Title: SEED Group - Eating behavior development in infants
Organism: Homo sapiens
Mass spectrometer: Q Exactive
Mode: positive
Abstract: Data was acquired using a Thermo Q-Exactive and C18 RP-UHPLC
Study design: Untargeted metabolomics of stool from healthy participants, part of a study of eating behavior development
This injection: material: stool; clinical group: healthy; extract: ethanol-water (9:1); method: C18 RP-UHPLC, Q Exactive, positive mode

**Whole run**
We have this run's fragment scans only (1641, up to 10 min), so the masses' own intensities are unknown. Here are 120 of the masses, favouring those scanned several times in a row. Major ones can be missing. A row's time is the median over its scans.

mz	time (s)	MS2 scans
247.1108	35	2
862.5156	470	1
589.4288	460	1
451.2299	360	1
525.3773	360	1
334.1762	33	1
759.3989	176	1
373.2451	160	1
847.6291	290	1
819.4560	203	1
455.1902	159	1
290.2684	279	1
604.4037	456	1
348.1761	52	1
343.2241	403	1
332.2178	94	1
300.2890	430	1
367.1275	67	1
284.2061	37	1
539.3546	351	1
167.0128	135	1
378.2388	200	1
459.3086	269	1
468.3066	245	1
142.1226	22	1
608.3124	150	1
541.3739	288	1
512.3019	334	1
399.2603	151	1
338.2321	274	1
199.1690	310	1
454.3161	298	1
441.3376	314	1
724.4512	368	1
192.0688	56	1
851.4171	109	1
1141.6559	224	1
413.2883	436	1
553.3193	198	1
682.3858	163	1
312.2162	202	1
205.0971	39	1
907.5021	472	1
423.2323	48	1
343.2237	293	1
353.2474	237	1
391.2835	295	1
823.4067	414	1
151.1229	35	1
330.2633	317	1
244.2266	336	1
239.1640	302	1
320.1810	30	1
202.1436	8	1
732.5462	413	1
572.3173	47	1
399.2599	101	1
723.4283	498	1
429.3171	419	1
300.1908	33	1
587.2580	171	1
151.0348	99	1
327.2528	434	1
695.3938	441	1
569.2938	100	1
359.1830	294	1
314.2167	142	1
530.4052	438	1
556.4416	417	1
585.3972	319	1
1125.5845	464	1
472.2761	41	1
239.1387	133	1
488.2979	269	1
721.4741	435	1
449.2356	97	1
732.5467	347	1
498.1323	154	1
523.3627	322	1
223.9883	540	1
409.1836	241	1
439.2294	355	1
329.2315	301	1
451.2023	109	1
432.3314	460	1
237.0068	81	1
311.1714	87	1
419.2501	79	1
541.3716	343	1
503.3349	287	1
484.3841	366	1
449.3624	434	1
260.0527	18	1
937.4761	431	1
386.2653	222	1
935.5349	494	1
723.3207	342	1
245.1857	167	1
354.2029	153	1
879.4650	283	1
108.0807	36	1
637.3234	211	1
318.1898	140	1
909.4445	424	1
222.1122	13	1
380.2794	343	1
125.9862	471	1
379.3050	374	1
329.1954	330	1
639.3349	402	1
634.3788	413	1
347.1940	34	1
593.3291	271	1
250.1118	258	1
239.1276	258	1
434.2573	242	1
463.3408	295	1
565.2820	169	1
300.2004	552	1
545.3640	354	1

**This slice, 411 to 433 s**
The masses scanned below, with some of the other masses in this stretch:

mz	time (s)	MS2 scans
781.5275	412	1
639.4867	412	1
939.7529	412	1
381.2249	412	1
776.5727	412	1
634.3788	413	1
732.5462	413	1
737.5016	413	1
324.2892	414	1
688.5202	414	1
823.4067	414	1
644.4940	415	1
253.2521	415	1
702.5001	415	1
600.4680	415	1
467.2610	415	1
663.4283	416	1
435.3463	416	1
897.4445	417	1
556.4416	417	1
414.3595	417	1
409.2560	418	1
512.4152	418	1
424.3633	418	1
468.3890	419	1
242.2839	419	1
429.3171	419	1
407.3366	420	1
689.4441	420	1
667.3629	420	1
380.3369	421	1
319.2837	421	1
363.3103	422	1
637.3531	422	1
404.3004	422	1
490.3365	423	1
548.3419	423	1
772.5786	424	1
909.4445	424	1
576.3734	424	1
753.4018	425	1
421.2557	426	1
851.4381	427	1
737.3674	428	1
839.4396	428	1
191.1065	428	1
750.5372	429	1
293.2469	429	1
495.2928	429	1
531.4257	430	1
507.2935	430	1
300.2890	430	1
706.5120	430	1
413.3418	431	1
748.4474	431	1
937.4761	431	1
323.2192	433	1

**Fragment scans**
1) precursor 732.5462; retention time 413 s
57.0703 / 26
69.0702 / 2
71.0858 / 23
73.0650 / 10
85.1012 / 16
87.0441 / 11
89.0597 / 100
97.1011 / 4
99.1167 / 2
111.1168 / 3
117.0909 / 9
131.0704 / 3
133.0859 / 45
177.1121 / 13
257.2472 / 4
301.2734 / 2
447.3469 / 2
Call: Ion C36H78NO13+, likely [M+NH4]+ of C36H74O13; structure open. (p = 0.91). Likely class: Organooxygen compounds.
Assigned peaks: 57.0703: C4H9+ | 71.0858: C5H11+ | 73.0650: C4H9O+ | 85.1012: C6H13+ | 87.0441: C4H7O2+ | 89.0597: C4H9O2+ | 117.0909: C6H13O2+ | 133.0859: C6H13O3+ | 177.1121: C8H17O4+
Possible structures for C36H74O13 [M+NH4]+ (probability): CCCCCCCCCCCCOCCOCCOCCOCCOCCOCCOCCOCCOCCOCCOCCOCCO (0.46) | not listed (0.54)

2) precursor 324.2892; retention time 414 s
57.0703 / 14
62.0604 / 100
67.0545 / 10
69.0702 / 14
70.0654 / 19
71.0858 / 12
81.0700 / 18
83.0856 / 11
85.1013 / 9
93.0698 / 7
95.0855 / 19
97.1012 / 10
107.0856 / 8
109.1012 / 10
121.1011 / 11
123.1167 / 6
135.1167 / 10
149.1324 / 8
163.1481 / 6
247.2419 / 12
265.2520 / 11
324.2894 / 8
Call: Lipid: NAE 18:2 (C20H37NO2, [M+H]+). The chain is known only by its carbons and double bonds.
Assigned peaks: 57.0703: C4H9+ | 62.0604: C2H8NO+ | 67.0545: C5H7+ | 69.0702: C5H9+ | 70.0654: C4H8N+ | 71.0858: C5H11+ | 81.0700: C6H9+ | 83.0856: C6H11+ | 85.1013: C6H13+ | 93.0698: C7H9+ | 95.0855: C7H11+ | 97.1012: C7H13+ | 107.0856: C8H11+ | 109.1012: C8H13+ | 121.1011: C9H13+ | 123.1167: C9H15+ | 135.1167: C10H15+ | 149.1324: C11H17+ | 163.1481: C12H19+ | 247.2419: C18H31+ loss of C2H7NO2 | 265.2520: C18H33O+ loss of C2H5NO | 324.2894: C20H38NO2+ (precursor)

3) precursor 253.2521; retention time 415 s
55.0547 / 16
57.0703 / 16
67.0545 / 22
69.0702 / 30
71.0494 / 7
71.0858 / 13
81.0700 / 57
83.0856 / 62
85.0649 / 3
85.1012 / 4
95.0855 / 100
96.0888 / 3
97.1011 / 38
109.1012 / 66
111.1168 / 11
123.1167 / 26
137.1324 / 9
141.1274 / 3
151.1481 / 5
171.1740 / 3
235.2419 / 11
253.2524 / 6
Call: Ion formula C17H33O+; adduct and structure open. (p = 1.00).
Assigned peaks: 55.0547: C4H7+ | 57.0703: C4H9+ | 67.0545: C5H7+ | 69.0702: C5H9+ | 71.0494: C4H7O+ | 71.0858: C5H11+ | 81.0700: C6H9+ | 83.0856: C6H11+ | 85.1012: C6H13+ | 95.0855: C7H11+ | 97.1011: C7H13+ | 109.1012: C8H13+ | 111.1168: C8H15+ | 123.1167: C9H15+ | 137.1324: C10H17+ | 151.1481: C11H19+ | 235.2419: C17H31+ loss of H2O | 253.2524: C17H33O+ (precursor)

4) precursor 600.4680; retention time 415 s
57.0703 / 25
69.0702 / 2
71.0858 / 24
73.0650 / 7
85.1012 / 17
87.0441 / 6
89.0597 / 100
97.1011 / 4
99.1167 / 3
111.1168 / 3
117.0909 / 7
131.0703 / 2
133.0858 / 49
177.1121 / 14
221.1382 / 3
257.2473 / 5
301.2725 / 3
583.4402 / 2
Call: Polidocanol, C30H62O10, [M+NH4]+, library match (level 2). SMILES CCCCCCCCCCCCOCCOCCOCCOCCOCCOCCOCCOCCOCCO Chain, branch and double-bond positions are not determined. Belongs to Organic oxygen compounds > Organooxygen compounds.
Assigned peaks: 57.0703: C4H9+ | 69.0702: C5H9+ | 71.0858: C5H11+ | 73.0650: C4H9O+ | 85.1012: C6H13+ | 87.0441: C4H7O2+ | 89.0597: C4H9O2+ | 97.1011: C7H13+ | 99.1167: C7H15+ | 111.1168: C8H15+ | 117.0909: C6H13O2+ | 131.0703: C6H11O3+ | 133.0858: C6H13O3+ | 177.1121: C8H17O4+ | 221.1382: C10H21O5+ | 257.2473: C16H33O2+ | 301.2725: C18H37O3+ | 583.4402: C30H63O10+ loss of NH3

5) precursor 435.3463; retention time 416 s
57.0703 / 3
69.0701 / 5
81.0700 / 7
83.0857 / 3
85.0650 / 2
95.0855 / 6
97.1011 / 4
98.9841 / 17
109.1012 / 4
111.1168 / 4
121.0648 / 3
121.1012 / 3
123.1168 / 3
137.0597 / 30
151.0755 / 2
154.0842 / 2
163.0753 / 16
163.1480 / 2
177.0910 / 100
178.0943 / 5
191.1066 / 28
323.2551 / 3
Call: Ion C27H47O4+, likely [M+H]+ of C27H46O4; structure open. (p = 0.88).
Assigned peaks: 69.0701: C5H9+ | 81.0700: C6H9+ | 95.0855: C7H11+ | 137.0597: C8H9O2+ | 163.0753: C10H11O2+ | 177.0910: C11H13O2+ | 191.1066: C12H15O2+

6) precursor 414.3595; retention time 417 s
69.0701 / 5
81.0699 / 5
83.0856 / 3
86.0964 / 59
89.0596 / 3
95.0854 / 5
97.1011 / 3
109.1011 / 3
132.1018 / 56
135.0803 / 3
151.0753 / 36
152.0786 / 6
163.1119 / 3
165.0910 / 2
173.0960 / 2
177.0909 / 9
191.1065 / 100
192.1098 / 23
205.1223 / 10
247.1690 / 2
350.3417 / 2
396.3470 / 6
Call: Ion formula C24H48NO4+; adduct and structure open. (p = 0.95). Likely class: Carboxylic acids and derivatives.
Assigned peaks: 69.0701: C5H9+ | 81.0699: C6H9+ | 86.0964: C5H12N+ | 95.0854: C7H11+ | 132.1018: C6H14NO2+ | 151.0753: C9H11O2+ | 177.0909: C11H13O2+ | 191.1065: C12H15O2+ | 205.1223: C13H17O2+ | 396.3470: C24H46NO3+ loss of H2O

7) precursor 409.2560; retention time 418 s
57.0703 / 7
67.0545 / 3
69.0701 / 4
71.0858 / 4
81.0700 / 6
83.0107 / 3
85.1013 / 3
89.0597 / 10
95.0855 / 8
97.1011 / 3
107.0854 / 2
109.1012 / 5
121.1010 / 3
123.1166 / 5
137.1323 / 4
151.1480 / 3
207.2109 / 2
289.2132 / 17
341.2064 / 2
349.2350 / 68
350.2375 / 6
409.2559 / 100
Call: Ion C21H38NaO6+, likely [M+Na]+ of C21H38O6; structure open. (p = 0.99).
Assigned peaks: 57.0703: C4H9+ | 67.0545: C5H7+ | 69.0701: C5H9+ | 71.0858: C5H11+ | 81.0700: C6H9+ | 83.0107: C2H4NaO2+ | 85.1013: C6H13+ | 95.0855: C7H11+ | 109.1012: C8H13+ | 123.1166: C9H15+ | 137.1323: C10H17+ | 151.1480: C11H19+ | 289.2132: C17H30NaO2+ | 349.2350: C19H34NaO4+ loss of C2H4O2 | 409.2559: C21H38NaO6+ (precursor)

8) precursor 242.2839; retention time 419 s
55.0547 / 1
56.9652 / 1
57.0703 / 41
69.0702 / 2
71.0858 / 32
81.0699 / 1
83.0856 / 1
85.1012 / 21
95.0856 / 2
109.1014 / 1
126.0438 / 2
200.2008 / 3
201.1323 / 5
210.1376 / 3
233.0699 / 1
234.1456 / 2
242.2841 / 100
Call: Ion formula C16H36N+; adduct and structure open. (p = 1.00). Likely class: Organonitrogen compounds.
Assigned peaks: 57.0703: C4H9+ | 69.0702: C5H9+ | 71.0858: C5H11+ | 85.1012: C6H13+ | 242.2841: C16H36N+ (precursor)

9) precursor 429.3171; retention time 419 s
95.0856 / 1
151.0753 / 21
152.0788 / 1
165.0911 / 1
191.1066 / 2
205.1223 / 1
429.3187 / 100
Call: [M+Na]+ of C22H46O6; probably Laureth-5, CCCCCCCCCCCCOCCOCCOCCOCCOCCO or a near isomer. (p = 0.76). Likely class: Organooxygen compounds. This ion alone may not settle the call.
Assigned peaks: 151.0753: C9H11O2+ | 429.3187: C22H46NaO6+ (precursor)

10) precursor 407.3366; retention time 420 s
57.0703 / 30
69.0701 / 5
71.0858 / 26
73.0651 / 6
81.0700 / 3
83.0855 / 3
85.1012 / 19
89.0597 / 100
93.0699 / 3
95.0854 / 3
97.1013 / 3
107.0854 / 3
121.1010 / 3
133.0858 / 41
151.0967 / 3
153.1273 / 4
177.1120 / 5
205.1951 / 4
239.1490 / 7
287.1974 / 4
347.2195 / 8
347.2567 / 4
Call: Appears at about the same time as scan 9, and the two masses fit one molecule, C22H46O6, as [M+Na]+ there and [M+H]+ here. Formula C22H46O6, ion [M+H]+. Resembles Laureth-5 (C(CCCCCCCCC)CCOCCOCCOCCOCCOCCO) but not peak for peak; possibly an isomer. The spectrum does not place double bonds or branches.
Assigned peaks: 57.0703: C4H9+ | 69.0701: C5H9+ | 71.0858: C5H11+ | 73.0651: C4H9O+ | 83.0855: C6H11+ | 85.1012: C6H13+ | 97.1013: C7H13+ | 151.0967: C6H15O4+ | 239.1490: C10H23O6+

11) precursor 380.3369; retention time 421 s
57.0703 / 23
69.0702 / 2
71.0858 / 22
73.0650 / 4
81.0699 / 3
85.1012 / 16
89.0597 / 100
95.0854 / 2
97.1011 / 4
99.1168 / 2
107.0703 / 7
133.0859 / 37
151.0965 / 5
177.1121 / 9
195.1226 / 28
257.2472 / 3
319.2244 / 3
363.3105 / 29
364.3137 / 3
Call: [M+NH4]+ of C20H42O5; probably 3,6,9,12-Tetraoxatetracosan-1-ol, CCCCCCCCCCCCOCCOCCOCCOCCO or a near isomer. (p = 0.80).
Assigned peaks: 57.0703: C4H9+ | 71.0858: C5H11+ | 85.1012: C6H13+ | 107.0703: C4H11O3+ | 151.0965: C6H15O4+ | 195.1226: C8H19O5+ | 363.3105: C20H43O5+ loss of NH3

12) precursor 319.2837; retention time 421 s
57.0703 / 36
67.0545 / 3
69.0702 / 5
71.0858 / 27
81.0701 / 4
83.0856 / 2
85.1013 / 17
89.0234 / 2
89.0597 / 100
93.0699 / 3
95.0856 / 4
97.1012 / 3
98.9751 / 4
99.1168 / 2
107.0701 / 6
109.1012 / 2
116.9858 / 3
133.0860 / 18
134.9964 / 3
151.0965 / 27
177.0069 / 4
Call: Neutral formula C18H38O4 ([M+H]+); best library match Triethylene Glycol Monododecyl Ether, SMILES CCCCCCCCCCCCOCCOCCOCCO. Chain, branch and double-bond positions are not determined.
Assigned peaks: 57.0703: C4H9+ | 71.0858: C5H11+ | 85.1013: C6H13+ | 97.1012: C7H13+ | 99.1168: C7H15+ | 107.0701: C4H11O3+ | 151.0965: C6H15O4+

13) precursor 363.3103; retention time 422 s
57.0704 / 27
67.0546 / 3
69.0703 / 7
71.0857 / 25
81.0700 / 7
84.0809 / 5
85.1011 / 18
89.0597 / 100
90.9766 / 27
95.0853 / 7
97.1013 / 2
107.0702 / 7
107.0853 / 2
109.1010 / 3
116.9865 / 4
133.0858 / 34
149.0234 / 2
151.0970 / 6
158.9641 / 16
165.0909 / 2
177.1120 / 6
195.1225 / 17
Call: Elutes with scan 11, and the two masses fit one molecule, C20H42O5, as [M+NH4]+ there and [M+H]+ here. Tentative: 3,6,9,12-Tetraoxatetracosan-1-ol (C20H42O5, [M+H]+), CCCCCCCCCCCCOCCOCCOCCOCCO, or a close isomer. Chain, branch and double-bond positions are not determined.
Assigned peaks: 57.0704: C4H9+ | 69.0703: C5H9+ | 71.0857: C5H11+ | 85.1011: C6H13+ | 97.1013: C7H13+ | 107.0702: C4H11O3+ | 151.0970: C6H15O4+ | 195.1225: C8H19O5+

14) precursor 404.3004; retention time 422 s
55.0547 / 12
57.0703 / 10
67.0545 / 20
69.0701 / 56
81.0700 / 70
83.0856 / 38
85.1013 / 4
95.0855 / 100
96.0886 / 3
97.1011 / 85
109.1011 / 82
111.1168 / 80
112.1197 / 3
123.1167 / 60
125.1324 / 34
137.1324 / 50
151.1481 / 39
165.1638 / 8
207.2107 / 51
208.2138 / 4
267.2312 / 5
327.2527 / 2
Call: Appears at about the same time as scan 7, and together they fit one molecule, C21H38O6, as [M+Na]+ there and [M+NH4]+ here. So this ion is probably C21H42NO6+.
Assigned peaks: 55.0547: C4H7+ | 57.0703: C4H9+ | 67.0545: C5H7+ | 69.0701: C5H9+ | 81.0700: C6H9+ | 83.0856: C6H11+ | 95.0855: C7H11+ | 97.1011: C7H13+ | 109.1011: C8H13+ | 111.1168: C8H15+ | 123.1167: C9H15+ | 125.1324: C9H17+ | 137.1324: C10H17+ | 151.1481: C11H19+ | 165.1638: C12H21+ | 207.2107: C15H27+ | 267.2312: C17H31O2+

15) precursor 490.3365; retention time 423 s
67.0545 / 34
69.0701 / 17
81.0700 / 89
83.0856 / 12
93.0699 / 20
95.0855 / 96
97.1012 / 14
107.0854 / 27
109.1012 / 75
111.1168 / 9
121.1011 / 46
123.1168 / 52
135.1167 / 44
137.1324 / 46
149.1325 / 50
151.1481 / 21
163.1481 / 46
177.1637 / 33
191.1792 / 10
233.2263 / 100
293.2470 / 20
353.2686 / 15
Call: Ion C25H48NO8+, likely [M+NH4]+ of C25H44O8; structure open. (p = 0.98). Likely class: Carboxylic acids and derivatives.
Assigned peaks: 67.0545: C5H7+ | 69.0701: C5H9+ | 81.0700: C6H9+ | 83.0856: C6H11+ | 93.0699: C7H9+ | 95.0855: C7H11+ | 97.1012: C7H13+ | 107.0854: C8H11+ | 109.1012: C8H13+ | 111.1168: C8H15+ | 121.1011: C9H13+ | 123.1168: C9H15+ | 135.1167: C10H15+ | 137.1324: C10H17+ | 149.1325: C11H17+ | 151.1481: C11H19+ | 163.1481: C12H19+ | 177.1637: C13H21+ | 191.1792: C14H23+ | 233.2263: C17H29+ | 293.2470: C19H33O2+ | 353.2686: C21H37O4+

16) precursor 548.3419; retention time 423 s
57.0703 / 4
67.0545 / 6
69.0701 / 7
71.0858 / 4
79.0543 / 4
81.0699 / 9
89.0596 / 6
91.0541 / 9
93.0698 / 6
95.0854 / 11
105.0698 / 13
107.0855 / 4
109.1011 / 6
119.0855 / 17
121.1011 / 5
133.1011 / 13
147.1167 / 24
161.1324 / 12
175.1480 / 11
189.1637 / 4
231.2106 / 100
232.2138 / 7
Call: Best ion formula, uncertain: C27H50NO10+. (p = 0.56).
Assigned peaks: 67.0545: C5H7+ | 69.0701: C5H9+ | 71.0858: C5H11+ | 79.0543: C6H7+ | 81.0699: C6H9+ | 89.0596: C4H9O2+ | 91.0541: C7H7+ | 93.0698: C7H9+ | 95.0854: C7H11+ | 105.0698: C8H9+ | 107.0855: C8H11+ | 109.1011: C8H13+ | 119.0855: C9H11+ | 121.1011: C9H13+ | 133.1011: C10H13+ | 147.1167: C11H15+ | 161.1324: C12H17+ | 175.1480: C13H19+ | 231.2106: C17H27+

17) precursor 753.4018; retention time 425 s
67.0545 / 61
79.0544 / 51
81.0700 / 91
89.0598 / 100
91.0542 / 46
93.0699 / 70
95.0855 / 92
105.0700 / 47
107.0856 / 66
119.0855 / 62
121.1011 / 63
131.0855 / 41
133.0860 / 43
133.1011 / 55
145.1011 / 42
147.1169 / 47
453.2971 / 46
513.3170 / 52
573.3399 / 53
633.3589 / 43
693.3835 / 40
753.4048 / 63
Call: Level 4: C39H60O14 | [M+H]+.
Assigned peaks: 67.0545: C5H7+ | 79.0544: C6H7+ | 81.0700: C6H9+ | 89.0598: C4H9O2+ | 91.0542: C7H7+ | 93.0699: C7H9+ | 95.0855: C7H11+ | 105.0700: C8H9+ | 107.0856: C8H11+ | 119.0855: C9H11+ | 121.1011: C9H13+ | 131.0855: C10H11+ | 133.0860: C6H13O3+ | 133.1011: C10H13+ | 145.1011: C11H13+ | 147.1169: C11H15+ | 573.3399: C33H49O8+ | 693.3835: C37H57O12+ loss of C2H4O2 | 753.4048: C39H61O14+ (precursor)

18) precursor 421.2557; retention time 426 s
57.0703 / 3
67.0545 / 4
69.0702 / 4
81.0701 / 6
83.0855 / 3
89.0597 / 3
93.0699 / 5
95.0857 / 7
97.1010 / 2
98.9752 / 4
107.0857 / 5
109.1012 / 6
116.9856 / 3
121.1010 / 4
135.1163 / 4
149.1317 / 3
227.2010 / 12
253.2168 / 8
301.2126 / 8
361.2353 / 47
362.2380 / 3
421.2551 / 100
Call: Ion C22H38NaO6+, likely [M+Na]+ of C22H38O6; structure open. (p = 0.97).
Assigned peaks: 57.0703: C4H9+ | 67.0545: C5H7+ | 69.0702: C5H9+ | 81.0701: C6H9+ | 83.0855: C6H11+ | 93.0699: C7H9+ | 95.0857: C7H11+ | 97.1010: C7H13+ | 107.0857: C8H11+ | 109.1012: C8H13+ | 121.1010: C9H13+ | 135.1163: C10H15+ | 149.1317: C11H17+ | 227.2010: C14H27O2+ | 253.2168: C16H29O2+ | 301.2126: C18H30NaO2+ | 361.2353: C20H34NaO4+ loss of C2H4O2 | 421.2551: C22H38NaO6+ (precursor)

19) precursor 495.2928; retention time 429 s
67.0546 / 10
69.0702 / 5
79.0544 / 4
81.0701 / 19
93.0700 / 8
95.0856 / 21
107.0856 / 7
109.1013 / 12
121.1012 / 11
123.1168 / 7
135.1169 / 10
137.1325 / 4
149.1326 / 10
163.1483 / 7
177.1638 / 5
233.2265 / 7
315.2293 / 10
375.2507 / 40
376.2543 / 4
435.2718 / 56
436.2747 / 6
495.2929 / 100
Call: Ion C25H44NaO8+, likely [M+Na]+ of C25H44O8; structure open. (p = 0.97).
Assigned peaks: 67.0546: C5H7+ | 69.0702: C5H9+ | 79.0544: C6H7+ | 81.0701: C6H9+ | 93.0700: C7H9+ | 95.0856: C7H11+ | 107.0856: C8H11+ | 109.1013: C8H13+ | 121.1012: C9H13+ | 123.1168: C9H15+ | 135.1169: C10H15+ | 137.1325: C10H17+ | 149.1326: C11H17+ | 163.1483: C12H19+ | 177.1638: C13H21+ | 233.2265: C17H29+ | 315.2293: C19H32NaO2+ | 375.2507: C21H36NaO4+ | 435.2718: C23H40NaO6+ loss of C2H4O2 | 495.2929: C25H44NaO8+ (precursor)

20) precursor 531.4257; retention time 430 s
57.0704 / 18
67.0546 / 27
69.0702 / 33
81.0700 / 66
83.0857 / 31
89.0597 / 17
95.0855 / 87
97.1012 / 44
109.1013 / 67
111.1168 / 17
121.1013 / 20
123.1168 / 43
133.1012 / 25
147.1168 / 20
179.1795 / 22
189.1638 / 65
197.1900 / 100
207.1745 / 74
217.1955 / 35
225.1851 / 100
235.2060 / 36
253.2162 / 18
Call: Ion C30H59O7+, likely [M+H]+ of C30H58O7; structure open. (p = 0.96).
Assigned peaks: 57.0704: C4H9+ | 67.0546: C5H7+ | 69.0702: C5H9+ | 81.0700: C6H9+ | 83.0857: C6H11+ | 95.0855: C7H11+ | 97.1012: C7H13+ | 109.1013: C8H13+ | 111.1168: C8H15+ | 121.1013: C9H13+ | 123.1168: C9H15+ | 133.1012: C10H13+ | 147.1168: C11H15+ | 179.1795: C13H23+ | 189.1638: C14H21+ | 197.1900: C13H25O+ | 207.1745: C14H23O+ | 217.1955: C16H25+ | 225.1851: C14H25O2+ | 235.2060: C16H27O+ | 253.2162: C16H29O2+

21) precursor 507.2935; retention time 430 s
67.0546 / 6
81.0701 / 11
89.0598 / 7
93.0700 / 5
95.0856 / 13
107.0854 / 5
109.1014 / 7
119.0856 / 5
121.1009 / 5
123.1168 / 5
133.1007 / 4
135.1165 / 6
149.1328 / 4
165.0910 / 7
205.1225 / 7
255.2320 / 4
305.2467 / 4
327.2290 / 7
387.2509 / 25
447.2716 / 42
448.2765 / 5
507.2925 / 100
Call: Ion C26H44NaO8+, likely [M+Na]+ of C26H44O8; structure open. (p = 0.97).
Assigned peaks: 67.0546: C5H7+ | 81.0701: C6H9+ | 89.0598: C4H9O2+ | 93.0700: C7H9+ | 95.0856: C7H11+ | 107.0854: C8H11+ | 109.1014: C8H13+ | 119.0856: C9H11+ | 121.1009: C9H13+ | 123.1168: C9H15+ | 133.1007: C10H13+ | 135.1165: C10H15+ | 149.1328: C11H17+ | 165.0910: C10H13O2+ | 205.1225: C13H17O2+ | 255.2320: C16H31O2+ | 305.2467: C20H33O2+ | 327.2290: C20H32NaO2+ | 387.2509: C22H36NaO4+ | 447.2716: C24H40NaO6+ loss of C2H4O2 | 507.2925: C26H44NaO8+ (precursor)

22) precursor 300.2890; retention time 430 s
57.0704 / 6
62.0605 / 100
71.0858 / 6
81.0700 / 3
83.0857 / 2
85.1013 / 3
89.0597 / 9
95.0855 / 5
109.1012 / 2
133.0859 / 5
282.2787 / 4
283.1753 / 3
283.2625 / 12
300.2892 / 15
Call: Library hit: Palmitoylethanolamide; C18H37NO2; [M+H]+; C(=O)(CCCCCCCCCCCCCCC)NCCO. Chain isomers are possible.
Assigned peaks: 57.0704: C4H9+ | 62.0605: C2H8NO+ | 71.0858: C5H11+ | 81.0700: C6H9+ | 83.0857: C6H11+ | 85.1013: C6H13+ | 95.0855: C7H11+ | 109.1012: C8H13+ | 282.2787: C18H36NO+ loss of H2O | 283.2625: C18H35O2+ loss of NH3 | 300.2892: C18H38NO2+ (precursor)

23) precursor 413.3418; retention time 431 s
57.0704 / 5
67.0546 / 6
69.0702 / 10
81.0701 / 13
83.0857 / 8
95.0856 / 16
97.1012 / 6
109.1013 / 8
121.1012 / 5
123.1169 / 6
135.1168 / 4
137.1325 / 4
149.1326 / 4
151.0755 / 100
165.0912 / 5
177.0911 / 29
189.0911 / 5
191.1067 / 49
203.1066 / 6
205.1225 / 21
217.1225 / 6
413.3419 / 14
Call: Ion formula C28H45O2+; adduct and structure open. (p = 0.99).
Assigned peaks: 57.0704: C4H9+ | 67.0546: C5H7+ | 69.0702: C5H9+ | 81.0701: C6H9+ | 83.0857: C6H11+ | 95.0856: C7H11+ | 97.1012: C7H13+ | 109.1013: C8H13+ | 121.1012: C9H13+ | 123.1169: C9H15+ | 135.1168: C10H15+ | 137.1325: C10H17+ | 149.1326: C11H17+ | 151.0755: C9H11O2+ | 165.0912: C10H13O2+ | 177.0911: C11H13O2+ | 189.0911: C12H13O2+ | 191.1067: C12H15O2+ | 203.1066: C13H15O2+ | 205.1225: C13H17O2+ | 217.1225: C14H17O2+ | 413.3419: C28H45O2+ (precursor)

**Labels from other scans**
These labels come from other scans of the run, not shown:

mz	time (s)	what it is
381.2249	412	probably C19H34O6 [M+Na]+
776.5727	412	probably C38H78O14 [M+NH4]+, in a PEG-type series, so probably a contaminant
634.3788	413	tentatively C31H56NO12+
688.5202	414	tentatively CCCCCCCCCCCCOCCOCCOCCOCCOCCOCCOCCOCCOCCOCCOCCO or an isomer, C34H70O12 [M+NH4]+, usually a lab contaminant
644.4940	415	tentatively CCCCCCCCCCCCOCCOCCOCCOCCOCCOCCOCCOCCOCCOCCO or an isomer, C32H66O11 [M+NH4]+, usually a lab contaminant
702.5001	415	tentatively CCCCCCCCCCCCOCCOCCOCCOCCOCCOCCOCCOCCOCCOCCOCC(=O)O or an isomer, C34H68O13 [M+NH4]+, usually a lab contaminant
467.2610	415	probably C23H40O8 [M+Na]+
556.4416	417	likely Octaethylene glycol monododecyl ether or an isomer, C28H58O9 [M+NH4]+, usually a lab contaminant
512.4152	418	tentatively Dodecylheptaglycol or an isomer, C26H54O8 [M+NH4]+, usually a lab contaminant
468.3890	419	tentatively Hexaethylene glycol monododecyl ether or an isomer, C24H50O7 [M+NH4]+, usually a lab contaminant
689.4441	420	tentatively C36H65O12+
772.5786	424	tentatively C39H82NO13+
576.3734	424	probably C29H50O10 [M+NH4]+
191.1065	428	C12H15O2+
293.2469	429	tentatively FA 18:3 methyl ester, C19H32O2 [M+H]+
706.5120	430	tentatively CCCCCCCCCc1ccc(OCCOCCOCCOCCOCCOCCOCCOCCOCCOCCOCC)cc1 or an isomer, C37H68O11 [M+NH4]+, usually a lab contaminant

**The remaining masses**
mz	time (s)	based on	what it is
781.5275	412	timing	probably [M+Na]+ of the molecule that gives 776.5727 (C38H78O14), in a PEG-type series, so probably a contaminant
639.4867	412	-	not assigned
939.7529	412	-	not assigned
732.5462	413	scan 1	probably C36H74O13 [M+NH4]+, in a PEG-type series, so probably a contaminant
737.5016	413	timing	probably [M+Na]+ of the molecule that gives 732.5462 (C36H74O13), in a PEG-type series, so probably a contaminant
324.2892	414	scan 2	NAE 18:2, C20H37NO2 [M+H]+
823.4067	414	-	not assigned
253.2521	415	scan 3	C17H33O+
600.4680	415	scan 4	putatively Polidocanol or an isomer, C30H62O10 [M+NH4]+, usually a lab contaminant
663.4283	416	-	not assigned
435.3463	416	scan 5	probably C27H46O4 [M+H]+
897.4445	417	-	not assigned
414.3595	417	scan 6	C24H48NO4+
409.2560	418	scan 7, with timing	probably [M+Na]+ of the molecule that gives 404.3004 (C21H38O6)
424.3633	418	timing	probably [M+NH4]+ of the molecule that gives 429.3171 (likely Laureth-5 or an isomer), usually a lab contaminant
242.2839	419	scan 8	C16H36N+
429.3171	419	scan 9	likely Laureth-5 or an isomer, C22H46O6 [M+Na]+, usually a lab contaminant
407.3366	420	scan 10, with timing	probably [M+H]+ of the molecule that gives 429.3171 (likely Laureth-5 or an isomer), usually a lab contaminant
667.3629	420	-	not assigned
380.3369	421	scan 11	likely 3,6,9,12-Tetraoxatetracosan-1-ol or an isomer, C20H42O5 [M+NH4]+, usually a lab contaminant
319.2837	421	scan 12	putatively Triethylene Glycol Monododecyl Ether or an isomer, C18H38O4 [M+H]+, usually a lab contaminant
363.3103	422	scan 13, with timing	probably [M+H]+ of the molecule that gives 380.3369 (likely 3,6,9,12-Tetraoxatetracosan-1-ol or an isomer), usually a lab contaminant
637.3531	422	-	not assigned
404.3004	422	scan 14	probably C21H38O6 [M+NH4]+
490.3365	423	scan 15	probably C25H44O8 [M+NH4]+
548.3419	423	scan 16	tentatively C27H50NO10+
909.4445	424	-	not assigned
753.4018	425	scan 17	probably C39H60O14 [M+H]+
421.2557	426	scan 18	probably C22H38O6 [M+Na]+
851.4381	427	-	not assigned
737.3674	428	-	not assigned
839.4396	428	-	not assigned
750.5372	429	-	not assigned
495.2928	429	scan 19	probably C25H44O8 [M+Na]+
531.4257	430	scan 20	probably C30H58O7 [M+H]+
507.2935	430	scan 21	probably C26H44O8 [M+Na]+
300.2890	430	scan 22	putatively Palmitoylethanolamide or an isomer, C18H37NO2 [M+H]+
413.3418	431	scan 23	C28H45O2+
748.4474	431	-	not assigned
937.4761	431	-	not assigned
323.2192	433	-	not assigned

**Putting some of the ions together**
- At 412 s, 2 masses probably come from one molecule, C38H78O14, in a PEG-type series, so probably a contaminant: 776.5727 [M+NH4]+ and 781.5275 [M+Na]+.
- At 413 s, 2 masses probably come from one molecule, C36H74O13, in a PEG-type series, so probably a contaminant: 732.5462 [M+NH4]+ and 737.5016 [M+Na]+.
- At 419 s, 3 masses probably come from one molecule, likely Laureth-5 or an isomer (C22H46O6), usually a lab contaminant: 429.3171 [M+Na]+, 407.3366 [M+H]+ and 424.3633 [M+NH4]+.
- At 421 s, 2 masses probably come from one molecule, likely 3,6,9,12-Tetraoxatetracosan-1-ol or an isomer (C20H42O5), usually a lab contaminant: 380.3369 [M+NH4]+ and 363.3103 [M+H]+.
- At 422 s, 2 masses probably come from one molecule, C21H38O6: 404.3004 [M+NH4]+ and 409.2560 [M+Na]+.